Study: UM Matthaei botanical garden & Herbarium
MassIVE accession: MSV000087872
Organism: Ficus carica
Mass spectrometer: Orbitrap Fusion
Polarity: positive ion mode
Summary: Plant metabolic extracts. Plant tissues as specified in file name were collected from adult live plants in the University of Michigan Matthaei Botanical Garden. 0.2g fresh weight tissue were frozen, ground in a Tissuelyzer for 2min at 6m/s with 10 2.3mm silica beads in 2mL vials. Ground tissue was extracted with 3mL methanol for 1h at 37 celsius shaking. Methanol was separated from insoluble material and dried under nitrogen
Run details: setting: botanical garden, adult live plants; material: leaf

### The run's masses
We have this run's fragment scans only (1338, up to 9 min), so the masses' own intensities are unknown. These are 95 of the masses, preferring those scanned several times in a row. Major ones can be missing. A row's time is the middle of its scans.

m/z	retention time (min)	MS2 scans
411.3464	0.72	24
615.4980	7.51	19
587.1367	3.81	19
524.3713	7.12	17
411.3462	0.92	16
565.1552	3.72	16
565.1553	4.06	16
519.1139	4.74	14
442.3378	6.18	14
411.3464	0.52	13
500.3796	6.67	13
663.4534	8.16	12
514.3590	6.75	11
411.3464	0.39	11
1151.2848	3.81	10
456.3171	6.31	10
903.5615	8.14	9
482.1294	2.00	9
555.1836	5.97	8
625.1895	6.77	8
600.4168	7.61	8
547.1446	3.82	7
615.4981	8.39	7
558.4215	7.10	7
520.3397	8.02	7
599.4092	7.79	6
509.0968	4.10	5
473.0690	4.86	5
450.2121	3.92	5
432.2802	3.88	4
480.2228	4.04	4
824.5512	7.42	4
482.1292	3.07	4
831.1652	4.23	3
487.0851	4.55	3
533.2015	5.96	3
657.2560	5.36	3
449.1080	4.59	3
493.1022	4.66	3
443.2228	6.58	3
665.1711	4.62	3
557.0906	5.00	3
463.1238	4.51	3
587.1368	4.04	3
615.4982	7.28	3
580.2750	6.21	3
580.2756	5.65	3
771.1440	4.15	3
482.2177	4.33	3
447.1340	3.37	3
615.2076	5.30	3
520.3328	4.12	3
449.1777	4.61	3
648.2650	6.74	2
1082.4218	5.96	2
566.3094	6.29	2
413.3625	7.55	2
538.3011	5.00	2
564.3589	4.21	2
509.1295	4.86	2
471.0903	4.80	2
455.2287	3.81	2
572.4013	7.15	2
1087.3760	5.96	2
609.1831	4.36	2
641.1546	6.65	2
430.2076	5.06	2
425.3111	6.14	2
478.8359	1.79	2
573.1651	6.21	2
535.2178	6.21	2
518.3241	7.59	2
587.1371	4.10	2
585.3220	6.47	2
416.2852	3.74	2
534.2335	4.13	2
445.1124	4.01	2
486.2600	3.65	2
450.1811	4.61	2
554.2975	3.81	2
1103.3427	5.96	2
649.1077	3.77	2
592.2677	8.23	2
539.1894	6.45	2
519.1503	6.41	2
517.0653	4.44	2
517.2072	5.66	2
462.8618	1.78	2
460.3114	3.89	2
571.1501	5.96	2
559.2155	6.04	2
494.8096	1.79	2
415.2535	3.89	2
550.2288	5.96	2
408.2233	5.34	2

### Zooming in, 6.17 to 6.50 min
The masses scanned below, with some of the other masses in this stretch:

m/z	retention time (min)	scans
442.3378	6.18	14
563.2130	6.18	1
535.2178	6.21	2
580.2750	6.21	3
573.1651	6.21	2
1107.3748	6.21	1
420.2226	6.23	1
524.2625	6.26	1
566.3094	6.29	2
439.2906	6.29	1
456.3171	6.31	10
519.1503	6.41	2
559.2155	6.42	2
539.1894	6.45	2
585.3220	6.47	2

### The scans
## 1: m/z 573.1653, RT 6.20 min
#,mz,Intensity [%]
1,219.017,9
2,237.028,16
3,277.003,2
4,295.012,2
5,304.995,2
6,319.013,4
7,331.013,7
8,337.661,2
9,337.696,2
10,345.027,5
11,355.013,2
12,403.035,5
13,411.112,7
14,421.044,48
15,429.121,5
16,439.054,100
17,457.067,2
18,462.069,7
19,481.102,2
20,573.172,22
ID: Precursor ion composition C23H27F2N4O11+; no structure assigned.
Peaks: m/z 573.172 precursor | m/z 421.044 C13H11F2N4O10+ | m/z 411.112 C17H17F2N4O6+ | m/z 403.035 C13H9F2N4O9+ | m/z 345.027 C10H11F2O11+ | m/z 331.013 C10H5F2N4O7+

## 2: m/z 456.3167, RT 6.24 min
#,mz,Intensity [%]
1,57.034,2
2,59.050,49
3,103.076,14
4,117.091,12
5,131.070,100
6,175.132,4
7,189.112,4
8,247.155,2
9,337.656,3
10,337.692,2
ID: C21H46NO9+; most likely C21H42O9 as [M+NH4]+. No structure assigned. Estimated probability 0.99.
Structure candidates for C21H42O9 [M+NH4]+, most likely first: CC(O)COC(C)COC(C)COC(C)COC(C)COC(C)COC(C)C(=O)O (in silico) (15%) | CC(O)COC(C)COC(C)COC(C)COC(C)COC(C)COCCC(=O)O (5%) | not listed (80%)
Peaks: m/z 131.070 C6H11O3+ | m/z 117.091 C6H13O2+ | m/z 103.076 C5H11O2+ | m/z 59.050 C3H7O+

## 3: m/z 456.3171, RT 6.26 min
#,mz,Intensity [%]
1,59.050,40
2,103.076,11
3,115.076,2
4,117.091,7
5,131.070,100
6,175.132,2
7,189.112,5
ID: C21H46NO9+; most likely C21H42O9 as [M+NH4]+. No structure assigned. Estimated probability 0.99.
Structure candidates for C21H42O9 [M+NH4]+, most likely first: CC(O)COC(C)COC(C)COC(C)COC(C)COC(C)COC(C)C(=O)O (in silico) (15%) | CC(O)COC(C)COC(C)COC(C)COC(C)COC(C)COCCC(=O)O (5%) | not listed (80%)
Peaks: m/z 189.112 C9H17O4+ | m/z 131.070 C6H11O3+ | m/z 117.091 C6H13O2+ | m/z 103.076 C5H11O2+ | m/z 59.050 C3H7O+

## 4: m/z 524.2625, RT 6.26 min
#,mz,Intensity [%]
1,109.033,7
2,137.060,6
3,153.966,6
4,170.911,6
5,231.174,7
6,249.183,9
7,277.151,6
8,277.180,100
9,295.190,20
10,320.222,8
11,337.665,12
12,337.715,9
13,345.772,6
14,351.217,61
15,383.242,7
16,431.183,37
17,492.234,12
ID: The ion is C23H43NO10P+. This ion alone may not settle the call. Estimated probability 0.96.
Peaks: m/z 431.183 C20H32O8P+ | m/z 351.217 C20H31O5+ | m/z 320.222 C19H30NO3+ | m/z 277.180 C17H25O3+ | m/z 231.174 C16H23O+ | m/z 137.060 C8H9O2+

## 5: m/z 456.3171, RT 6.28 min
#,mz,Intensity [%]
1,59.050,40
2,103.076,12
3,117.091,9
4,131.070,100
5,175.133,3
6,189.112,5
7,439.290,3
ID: C21H46NO9+; most likely C21H42O9 as [M+NH4]+. No structure assigned. Estimated probability 0.99. Class: Organooxygen compounds.
Structure candidates for C21H42O9 [M+NH4]+, most likely first: CC(O)COC(C)COC(C)COC(C)COC(C)COC(C)COC(C)C(=O)O (in silico) (15%) | CC(O)COC(C)COC(C)COC(C)COC(C)COC(C)COCCC(=O)O (5%) | not listed (80%)
Peaks: m/z 189.112 C9H17O4+ | m/z 131.070 C6H11O3+ | m/z 117.091 C6H13O2+ | m/z 103.076 C5H11O2+ | m/z 59.050 C3H7O+

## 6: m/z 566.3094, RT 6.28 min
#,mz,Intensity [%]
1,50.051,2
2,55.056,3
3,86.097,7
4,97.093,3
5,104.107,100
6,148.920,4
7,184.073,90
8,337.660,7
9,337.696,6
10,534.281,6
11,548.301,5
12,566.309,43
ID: Best ion formula, uncertain: C26H49NO10P+. Estimated probability 0.63.
Peaks: m/z 566.309 precursor | m/z 184.073 C5H15NO4P+ | m/z 104.107 C5H14NO+ | m/z 86.097 C5H12N+

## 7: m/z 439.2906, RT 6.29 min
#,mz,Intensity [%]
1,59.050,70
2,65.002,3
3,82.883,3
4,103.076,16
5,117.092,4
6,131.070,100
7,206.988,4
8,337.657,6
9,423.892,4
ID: Appears at about the same time as scan 2, and the two masses fit one molecule, C21H42O9, as [M+NH4]+ there and [M+H]+ here. The ion is then C21H43O9+.
Structure candidates for C21H42O9 [M+H]+, most likely first: CC(O)COC(C)COC(C)COC(C)COC(C)COC(C)COC(C)C(=O)O (in silico) (17%) | CC(O)COC(C)COC(C)COC(C)COC(C)COC(C)COCCC(=O)O (8%) | not listed (75%)
Peaks: m/z 131.070 C6H11O3+ | m/z 117.092 C6H13O2+ | m/z 103.076 C5H11O2+ | m/z 59.050 C3H7O+

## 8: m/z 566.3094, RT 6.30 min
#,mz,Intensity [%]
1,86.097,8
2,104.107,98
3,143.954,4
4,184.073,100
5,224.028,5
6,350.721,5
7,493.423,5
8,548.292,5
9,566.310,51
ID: Best ion formula, uncertain: C26H49NO10P+. Estimated probability 0.63.
Peaks: m/z 566.310 precursor | m/z 184.073 C5H15NO4P+ | m/z 104.107 C5H14NO+ | m/z 86.097 C5H12N+

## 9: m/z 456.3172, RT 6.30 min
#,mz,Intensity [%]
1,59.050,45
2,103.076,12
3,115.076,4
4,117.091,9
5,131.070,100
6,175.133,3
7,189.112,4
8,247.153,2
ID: C21H46NO9+; most likely C21H42O9 as [M+NH4]+. No structure assigned. Estimated probability 0.99.
Structure candidates for C21H42O9 [M+NH4]+, most likely first: CC(O)COC(C)COC(C)COC(C)COC(C)COC(C)COC(C)C(=O)O (in silico) (15%) | CC(O)COC(C)COC(C)COC(C)COC(C)COC(C)COCCC(=O)O (5%) | not listed (80%)
Peaks: m/z 189.112 C9H17O4+ | m/z 131.070 C6H11O3+ | m/z 117.091 C6H13O2+ | m/z 103.076 C5H11O2+ | m/z 59.050 C3H7O+

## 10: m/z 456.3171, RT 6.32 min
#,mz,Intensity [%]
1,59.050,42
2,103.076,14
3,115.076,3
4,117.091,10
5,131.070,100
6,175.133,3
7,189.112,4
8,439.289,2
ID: C21H46NO9+; most likely C21H42O9 as [M+NH4]+. No structure assigned. Estimated probability 0.99. Class: Organooxygen compounds.
Structure candidates for C21H42O9 [M+NH4]+, most likely first: CC(O)COC(C)COC(C)COC(C)COC(C)COC(C)COC(C)C(=O)O (in silico) (15%) | CC(O)COC(C)COC(C)COC(C)COC(C)COC(C)COCCC(=O)O (5%) | not listed (80%)
Peaks: m/z 189.112 C9H17O4+ | m/z 131.070 C6H11O3+ | m/z 117.091 C6H13O2+ | m/z 103.076 C5H11O2+ | m/z 59.050 C3H7O+

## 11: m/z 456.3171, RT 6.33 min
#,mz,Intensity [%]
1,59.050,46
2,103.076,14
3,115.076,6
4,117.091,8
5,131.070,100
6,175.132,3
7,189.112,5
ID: C21H46NO9+; most likely C21H42O9 as [M+NH4]+. No structure assigned. Estimated probability 0.99. Class: Organooxygen compounds.
Structure candidates for C21H42O9 [M+NH4]+, most likely first: CC(O)COC(C)COC(C)COC(C)COC(C)COC(C)COC(C)C(=O)O (in silico) (15%) | CC(O)COC(C)COC(C)COC(C)COC(C)COC(C)COCCC(=O)O (5%) | not listed (80%)
Peaks: m/z 189.112 C9H17O4+ | m/z 131.070 C6H11O3+ | m/z 117.091 C6H13O2+ | m/z 115.076 C6H11O2+ | m/z 103.076 C5H11O2+ | m/z 59.050 C3H7O+

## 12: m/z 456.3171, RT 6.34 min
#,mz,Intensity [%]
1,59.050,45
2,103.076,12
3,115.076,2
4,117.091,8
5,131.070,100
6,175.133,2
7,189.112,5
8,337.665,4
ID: C21H46NO9+; most likely C21H42O9 as [M+NH4]+. No structure assigned. Estimated probability 0.99.
Structure candidates for C21H42O9 [M+NH4]+, most likely first: CC(O)COC(C)COC(C)COC(C)COC(C)COC(C)COC(C)C(=O)O (in silico) (15%) | CC(O)COC(C)COC(C)COC(C)COC(C)COC(C)COCCC(=O)O (5%) | not listed (80%)
Peaks: m/z 189.112 C9H17O4+ | m/z 131.070 C6H11O3+ | m/z 117.091 C6H13O2+ | m/z 103.076 C5H11O2+ | m/z 59.050 C3H7O+

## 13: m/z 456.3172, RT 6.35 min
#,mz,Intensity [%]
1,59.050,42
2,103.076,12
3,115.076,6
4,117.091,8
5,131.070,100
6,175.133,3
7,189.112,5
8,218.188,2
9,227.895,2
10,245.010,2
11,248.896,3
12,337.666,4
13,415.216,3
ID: C21H46NO9+; most likely C21H42O9 as [M+NH4]+. No structure assigned. Estimated probability 0.99. Class: Organooxygen compounds.
Structure candidates for C21H42O9 [M+NH4]+, most likely first: CC(O)COC(C)COC(C)COC(C)COC(C)COC(C)COC(C)C(=O)O (in silico) (15%) | CC(O)COC(C)COC(C)COC(C)COC(C)COC(C)COCCC(=O)O (5%) | not listed (80%)
Peaks: m/z 189.112 C9H17O4+ | m/z 131.070 C6H11O3+ | m/z 117.091 C6H13O2+ | m/z 115.076 C6H11O2+ | m/z 103.076 C5H11O2+ | m/z 59.050 C3H7O+

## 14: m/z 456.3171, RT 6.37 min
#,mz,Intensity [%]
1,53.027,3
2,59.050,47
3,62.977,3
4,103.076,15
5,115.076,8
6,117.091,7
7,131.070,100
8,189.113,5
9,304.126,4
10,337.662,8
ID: C21H46NO9+; most likely C21H42O9 as [M+NH4]+. No structure assigned. Estimated probability 0.99. Class: Organooxygen compounds.
Structure candidates for C21H42O9 [M+NH4]+, most likely first: CC(O)COC(C)COC(C)COC(C)COC(C)COC(C)COC(C)C(=O)O (in silico) (15%) | CC(O)COC(C)COC(C)COC(C)COC(C)COC(C)COCCC(=O)O (5%) | not listed (80%)
Peaks: m/z 189.113 C9H17O4+ | m/z 131.070 C6H11O3+ | m/z 117.091 C6H13O2+ | m/z 115.076 C6H11O2+ | m/z 103.076 C5H11O2+ | m/z 59.050 C3H7O+

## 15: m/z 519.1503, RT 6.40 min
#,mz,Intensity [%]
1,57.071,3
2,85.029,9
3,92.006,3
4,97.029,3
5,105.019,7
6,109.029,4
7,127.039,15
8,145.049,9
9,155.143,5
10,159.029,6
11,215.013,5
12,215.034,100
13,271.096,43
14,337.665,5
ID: C25H27O12+; most likely C25H26O12 as [M+H]+. No structure assigned. Estimated probability 0.79. Class: Coumarins and derivatives.
Structure candidates for C25H26O12 [M+H]+, most likely first: CC(C)=CCc1c2occc2c(OC2OC(COC(=O)CC(=O)O)C(O)C(O)C2O)c2ccc(=O)oc12 (in silico) (15%) | not listed (85%)
Peaks: m/z 271.096 C16H15O4+ | m/z 215.034 C12H7O4+ | m/z 159.029 C6H7O5+ | m/z 155.143 C10H19O+ | m/z 145.049 C6H9O4+ | m/z 127.039 C6H7O3+ | m/z 109.029 C6H5O2+ | m/z 105.019 C3H5O4+ | m/z 85.029 C4H5O2+

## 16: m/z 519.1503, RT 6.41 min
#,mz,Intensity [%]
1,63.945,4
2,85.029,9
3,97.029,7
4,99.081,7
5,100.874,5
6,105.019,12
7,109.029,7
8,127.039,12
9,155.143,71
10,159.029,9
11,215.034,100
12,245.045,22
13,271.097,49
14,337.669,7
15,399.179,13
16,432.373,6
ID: C25H27O12+; most likely C25H26O12 as [M+H]+. No structure assigned. Estimated probability 0.78.
Structure candidates for C25H26O12 [M+H]+, most likely first: CC(C)=CCc1c2occc2c(OC2OC(COC(=O)CC(=O)O)C(O)C(O)C2O)c2ccc(=O)oc12 (in silico) (15%) | not listed (85%)
Peaks: m/z 271.097 C16H15O4+ | m/z 245.045 C13H9O5+ | m/z 215.034 C12H7O4+ | m/z 159.029 C6H7O5+ | m/z 155.143 C10H19O+ | m/z 127.039 C6H7O3+ | m/z 109.029 C6H5O2+ | m/z 105.019 C3H5O4+ | m/z 99.081 C6H11O+ | m/z 97.029 C5H5O2+ | m/z 85.029 C4H5O2+

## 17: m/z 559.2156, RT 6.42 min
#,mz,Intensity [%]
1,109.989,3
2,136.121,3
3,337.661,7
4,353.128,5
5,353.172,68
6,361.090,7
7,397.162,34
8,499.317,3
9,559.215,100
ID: The ion is C27H36NaO11+.

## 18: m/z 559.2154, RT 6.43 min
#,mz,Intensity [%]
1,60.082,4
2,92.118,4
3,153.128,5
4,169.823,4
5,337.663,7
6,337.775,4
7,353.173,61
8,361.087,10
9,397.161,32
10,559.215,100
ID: C27H36NaO11+; most likely C27H36O11 as [M+Na]+. No structure assigned. This scan alone may not settle the call. Estimated probability 0.80.
Peaks: m/z 559.215 precursor | m/z 353.173 C20H26NaO4+ | m/z 153.128 C10H17O+

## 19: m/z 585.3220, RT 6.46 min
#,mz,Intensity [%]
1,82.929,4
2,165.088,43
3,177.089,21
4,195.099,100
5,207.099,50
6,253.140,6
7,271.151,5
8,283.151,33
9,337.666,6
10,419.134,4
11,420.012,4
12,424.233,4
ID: Formula: undetermined. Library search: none.

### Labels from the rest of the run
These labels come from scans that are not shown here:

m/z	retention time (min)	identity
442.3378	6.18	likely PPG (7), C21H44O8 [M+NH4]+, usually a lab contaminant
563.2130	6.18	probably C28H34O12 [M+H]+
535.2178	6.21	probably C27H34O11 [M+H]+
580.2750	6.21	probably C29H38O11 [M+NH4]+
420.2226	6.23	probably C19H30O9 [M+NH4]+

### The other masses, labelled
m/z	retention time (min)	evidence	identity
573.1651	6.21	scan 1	C23H27F2N4O11+
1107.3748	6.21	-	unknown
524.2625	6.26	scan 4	probably C23H43NO10P+
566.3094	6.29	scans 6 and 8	tentatively C26H49NO10P+
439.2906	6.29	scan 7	probably C21H42O9 [M+H]+
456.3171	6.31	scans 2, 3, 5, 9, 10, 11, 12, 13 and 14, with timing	probably [M+NH4]+ of the molecule that gives 439.2906 (C21H42O9)
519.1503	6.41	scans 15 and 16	probably C25H26O12 [M+H]+
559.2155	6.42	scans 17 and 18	probably C27H36O11 [M+Na]+
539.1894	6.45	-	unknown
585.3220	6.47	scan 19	unknown

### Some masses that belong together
- At 6.29 min, 2 masses probably come from one molecule, C21H42O9: 439.2906 [M+H]+ and 456.3171 [M+NH4]+.